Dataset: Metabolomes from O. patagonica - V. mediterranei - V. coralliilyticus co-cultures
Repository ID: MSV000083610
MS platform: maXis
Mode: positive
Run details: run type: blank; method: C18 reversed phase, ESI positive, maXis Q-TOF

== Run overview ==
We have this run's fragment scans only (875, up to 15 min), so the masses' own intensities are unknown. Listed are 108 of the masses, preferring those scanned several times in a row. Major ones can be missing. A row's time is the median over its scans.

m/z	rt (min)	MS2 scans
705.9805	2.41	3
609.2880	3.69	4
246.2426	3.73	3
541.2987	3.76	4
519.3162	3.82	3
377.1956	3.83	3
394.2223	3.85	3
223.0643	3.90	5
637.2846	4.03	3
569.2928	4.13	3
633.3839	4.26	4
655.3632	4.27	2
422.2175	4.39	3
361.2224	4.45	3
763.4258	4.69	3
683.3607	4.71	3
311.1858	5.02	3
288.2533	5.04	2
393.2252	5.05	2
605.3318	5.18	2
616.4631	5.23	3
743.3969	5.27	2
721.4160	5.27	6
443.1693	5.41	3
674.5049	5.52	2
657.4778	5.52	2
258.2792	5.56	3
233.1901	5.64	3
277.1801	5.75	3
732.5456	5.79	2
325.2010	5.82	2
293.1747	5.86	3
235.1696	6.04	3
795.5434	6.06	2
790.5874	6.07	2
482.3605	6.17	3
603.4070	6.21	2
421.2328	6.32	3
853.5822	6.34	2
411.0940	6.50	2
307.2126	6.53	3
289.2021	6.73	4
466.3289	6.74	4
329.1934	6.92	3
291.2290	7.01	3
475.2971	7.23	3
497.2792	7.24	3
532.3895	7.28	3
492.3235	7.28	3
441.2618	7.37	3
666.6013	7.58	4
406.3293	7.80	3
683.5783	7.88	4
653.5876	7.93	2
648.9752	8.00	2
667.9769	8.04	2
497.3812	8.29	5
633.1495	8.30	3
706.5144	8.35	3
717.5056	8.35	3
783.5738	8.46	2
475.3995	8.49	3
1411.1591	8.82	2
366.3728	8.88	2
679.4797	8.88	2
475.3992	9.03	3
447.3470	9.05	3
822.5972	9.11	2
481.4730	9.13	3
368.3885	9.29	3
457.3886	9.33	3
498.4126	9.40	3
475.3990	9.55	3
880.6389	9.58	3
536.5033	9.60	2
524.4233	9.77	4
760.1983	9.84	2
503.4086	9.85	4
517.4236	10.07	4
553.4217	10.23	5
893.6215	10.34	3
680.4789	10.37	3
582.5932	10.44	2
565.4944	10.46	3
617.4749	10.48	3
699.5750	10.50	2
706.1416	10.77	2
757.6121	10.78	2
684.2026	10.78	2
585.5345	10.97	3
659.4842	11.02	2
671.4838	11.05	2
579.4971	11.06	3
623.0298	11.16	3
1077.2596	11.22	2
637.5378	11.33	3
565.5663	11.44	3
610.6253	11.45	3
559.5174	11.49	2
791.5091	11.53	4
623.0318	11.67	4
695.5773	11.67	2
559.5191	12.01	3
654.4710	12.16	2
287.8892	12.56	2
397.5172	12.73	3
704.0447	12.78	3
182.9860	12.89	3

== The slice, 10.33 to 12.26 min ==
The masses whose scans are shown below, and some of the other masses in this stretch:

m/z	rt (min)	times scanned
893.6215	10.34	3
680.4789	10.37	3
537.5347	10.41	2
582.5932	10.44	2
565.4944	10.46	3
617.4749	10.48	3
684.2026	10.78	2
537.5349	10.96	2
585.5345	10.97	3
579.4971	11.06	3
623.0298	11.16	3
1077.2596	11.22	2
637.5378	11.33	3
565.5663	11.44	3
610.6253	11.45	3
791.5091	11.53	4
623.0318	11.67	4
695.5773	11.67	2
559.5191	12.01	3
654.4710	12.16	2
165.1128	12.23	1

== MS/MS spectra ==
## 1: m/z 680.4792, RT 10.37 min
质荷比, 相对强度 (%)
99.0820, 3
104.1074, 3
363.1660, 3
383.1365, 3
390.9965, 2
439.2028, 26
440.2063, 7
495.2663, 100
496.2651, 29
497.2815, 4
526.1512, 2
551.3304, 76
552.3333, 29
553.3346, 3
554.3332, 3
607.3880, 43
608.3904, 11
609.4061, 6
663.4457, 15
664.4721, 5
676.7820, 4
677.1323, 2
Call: Ion formula probably C42H67NO4P+. Likely class: Organic phosphoric acids and derivatives.
Annotated peaks:
- m/z 439.2028 C26H32O4P+
- m/z 495.2663 C30H40O4P+
- m/z 496.2651 C29H39NO4P+
- m/z 497.2815 C30H42O4P+
- m/z 551.3304 C34H48O4P+
- m/z 607.3880 C38H56O4P+ (loss of C4H11N)
- m/z 609.4061 C38H58O4P+ (loss of C4H9N)

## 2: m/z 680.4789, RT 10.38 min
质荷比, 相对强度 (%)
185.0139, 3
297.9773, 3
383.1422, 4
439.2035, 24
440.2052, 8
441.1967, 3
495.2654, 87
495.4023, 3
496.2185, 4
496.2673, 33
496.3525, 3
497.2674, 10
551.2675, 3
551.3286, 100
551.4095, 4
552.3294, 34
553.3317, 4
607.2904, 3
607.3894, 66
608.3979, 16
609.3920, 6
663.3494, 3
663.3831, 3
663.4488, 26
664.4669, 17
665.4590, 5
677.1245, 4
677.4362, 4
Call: Likely Tris(2,4-di-tert-butylphenyl)phosphate, CC(C)(C)c1ccc(OP(=O)(Oc2ccc(C(C)(C)C)cc2C(C)(C)C)Oc2ccc(C(C)(C)C)cc2C(C)(C)C)c(C(C)(C)C)c1 (C42H63O4P, [M+NH4]+). Likely class: Organic phosphoric acids and derivatives.
Structure candidates for C42H63O4P [M+NH4]+, most likely first:
- Tris(2,4-di-tert-butylphenyl)phosphate, CC(C)(C)c1ccc(OP(=O)(Oc2ccc(C(C)(C)C)cc2C(C)(C)C)Oc2ccc(C(C)(C)C)cc2C(C)(C)C)c(C(C)(C)C)c1, p=0.79
- not listed, p=0.21
Annotated peaks:
- m/z 383.1422 C22H24O4P+
- m/z 439.2035 C26H32O4P+
- m/z 495.2654 C30H40O4P+
- m/z 551.3286 C34H48O4P+
- m/z 607.3894 C38H56O4P+ (loss of C4H11N)
- m/z 663.4488 C42H64O4P+ (loss of NH3)

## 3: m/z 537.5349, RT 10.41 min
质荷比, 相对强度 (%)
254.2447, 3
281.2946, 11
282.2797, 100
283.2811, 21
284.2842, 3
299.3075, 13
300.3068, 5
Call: [M+H]+ of C34H68N2O2; a weak lead is N-[2-(hexadecanoylamino)ethyl]hexadecanamide, CCCCCCCCCCCCCCCC(=O)NCCNC(=O)CCCCCCCCCCCCCCC or something close to it. Likely class: Fatty Acyls.
Annotated peaks:
- m/z 281.2946 C18H37N2+
- m/z 282.2797 C18H36NO+
- m/z 299.3075 C18H39N2O+

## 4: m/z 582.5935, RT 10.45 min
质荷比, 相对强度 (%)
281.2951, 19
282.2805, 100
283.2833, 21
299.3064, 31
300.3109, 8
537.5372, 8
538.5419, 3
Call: Likely N-[2-(hexadecanoylamino)ethyl]octadecanamide, CCCCCCCCCCCCCCCCCC(=O)NCCNC(=O)CCCCCCCCCCCCCCC or a close isomer (C36H72N2O2, [M+NH4]+).
Annotated peaks:
- m/z 281.2951 C18H37N2+
- m/z 282.2805 C18H36NO+
- m/z 299.3064 C18H39N2O+
- m/z 537.5372 C34H69N2O2+ (loss of C2H7N)

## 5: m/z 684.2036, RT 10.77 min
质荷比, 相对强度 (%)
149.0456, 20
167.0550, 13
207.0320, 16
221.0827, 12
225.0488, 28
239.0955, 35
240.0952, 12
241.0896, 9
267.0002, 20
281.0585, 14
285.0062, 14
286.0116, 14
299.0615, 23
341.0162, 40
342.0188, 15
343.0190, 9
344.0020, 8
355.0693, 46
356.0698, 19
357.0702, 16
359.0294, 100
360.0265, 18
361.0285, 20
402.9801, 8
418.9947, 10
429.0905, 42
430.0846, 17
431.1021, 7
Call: Reads as siloxane background ion. A better scan would help confirm this.

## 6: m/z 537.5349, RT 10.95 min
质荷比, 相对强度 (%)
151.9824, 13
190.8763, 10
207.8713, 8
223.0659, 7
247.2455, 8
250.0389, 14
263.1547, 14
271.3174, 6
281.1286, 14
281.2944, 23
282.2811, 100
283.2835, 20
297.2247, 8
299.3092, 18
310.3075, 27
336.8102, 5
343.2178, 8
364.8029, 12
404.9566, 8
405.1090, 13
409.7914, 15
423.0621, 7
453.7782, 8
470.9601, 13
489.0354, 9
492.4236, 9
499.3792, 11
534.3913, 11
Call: Likely formula C34H68N2O2 ([M+H]+, ion C34H69N2O2+).

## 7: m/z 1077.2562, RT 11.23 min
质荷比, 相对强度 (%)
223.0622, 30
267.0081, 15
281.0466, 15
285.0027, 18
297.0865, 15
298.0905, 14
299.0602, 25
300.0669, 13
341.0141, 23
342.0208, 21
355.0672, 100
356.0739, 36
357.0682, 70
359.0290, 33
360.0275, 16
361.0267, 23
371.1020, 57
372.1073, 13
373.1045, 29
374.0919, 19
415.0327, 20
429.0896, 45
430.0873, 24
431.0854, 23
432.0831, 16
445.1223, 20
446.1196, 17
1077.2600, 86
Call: Reads as siloxane background ion.

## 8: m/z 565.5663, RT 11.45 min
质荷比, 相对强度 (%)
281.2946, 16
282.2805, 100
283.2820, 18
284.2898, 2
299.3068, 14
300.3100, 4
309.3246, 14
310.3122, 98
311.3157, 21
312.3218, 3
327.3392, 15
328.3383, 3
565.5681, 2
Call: Likely formula C36H72N2O2 ([M+H]+, ion C36H73N2O2+). Likely class: Fatty Acyls.
Structure candidates for C36H72N2O2 [M+H]+, most likely first:
- N-[2-(hexadecanoylamino)ethyl]octadecanamide, CCCCCCCCCCCCCCCCCC(=O)NCCNC(=O)CCCCCCCCCCCCCCC, p=0.51
- not listed, p=0.49
Annotated peaks:
- m/z 281.2946 C18H37N2+
- m/z 282.2805 C18H36NO+
- m/z 299.3068 C18H39N2O+
- m/z 309.3246 C20H41N2+
- m/z 310.3122 C20H40NO+
- m/z 327.3392 C20H43N2O+
- m/z 565.5681 C36H73N2O2+ precursor

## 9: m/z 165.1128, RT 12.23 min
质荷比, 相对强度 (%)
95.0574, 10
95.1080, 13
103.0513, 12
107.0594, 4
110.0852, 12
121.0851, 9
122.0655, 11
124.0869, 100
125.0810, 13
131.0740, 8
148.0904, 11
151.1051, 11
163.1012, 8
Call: Ion formula probably C8H13N4+.
Annotated peaks:
- m/z 124.0869 C6H10N3+ (loss of C2H3N)
- m/z 125.0810 C5H9N4+ (loss of C3H4)

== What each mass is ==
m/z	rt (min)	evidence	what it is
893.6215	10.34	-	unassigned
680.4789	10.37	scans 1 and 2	likely Tris(2,4-di-tert-butylphenyl)phosphate, C42H63O4P [M+NH4]+, usually a lab contaminant
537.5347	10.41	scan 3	tentatively N-[2-(hexadecanoylamino)ethyl]hexadecanamide or an isomer, C34H68N2O2 [M+H]+, usually a lab contaminant
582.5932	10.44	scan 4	likely N-[2-(hexadecanoylamino)ethyl]octadecanamide or an isomer, C36H72N2O2 [M+NH4]+, usually a lab contaminant
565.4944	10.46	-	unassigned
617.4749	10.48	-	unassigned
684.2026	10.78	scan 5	probably a siloxane background ion
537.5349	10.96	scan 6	probably C34H68N2O2 [M+H]+
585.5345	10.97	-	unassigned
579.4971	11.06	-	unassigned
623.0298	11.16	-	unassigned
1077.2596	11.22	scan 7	probably a siloxane background ion
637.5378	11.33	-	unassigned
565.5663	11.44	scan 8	probably C36H72N2O2 [M+H]+
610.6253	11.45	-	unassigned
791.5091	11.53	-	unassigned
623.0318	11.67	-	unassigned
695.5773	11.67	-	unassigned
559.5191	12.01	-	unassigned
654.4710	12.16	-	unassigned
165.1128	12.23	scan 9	tentatively C8H13N4+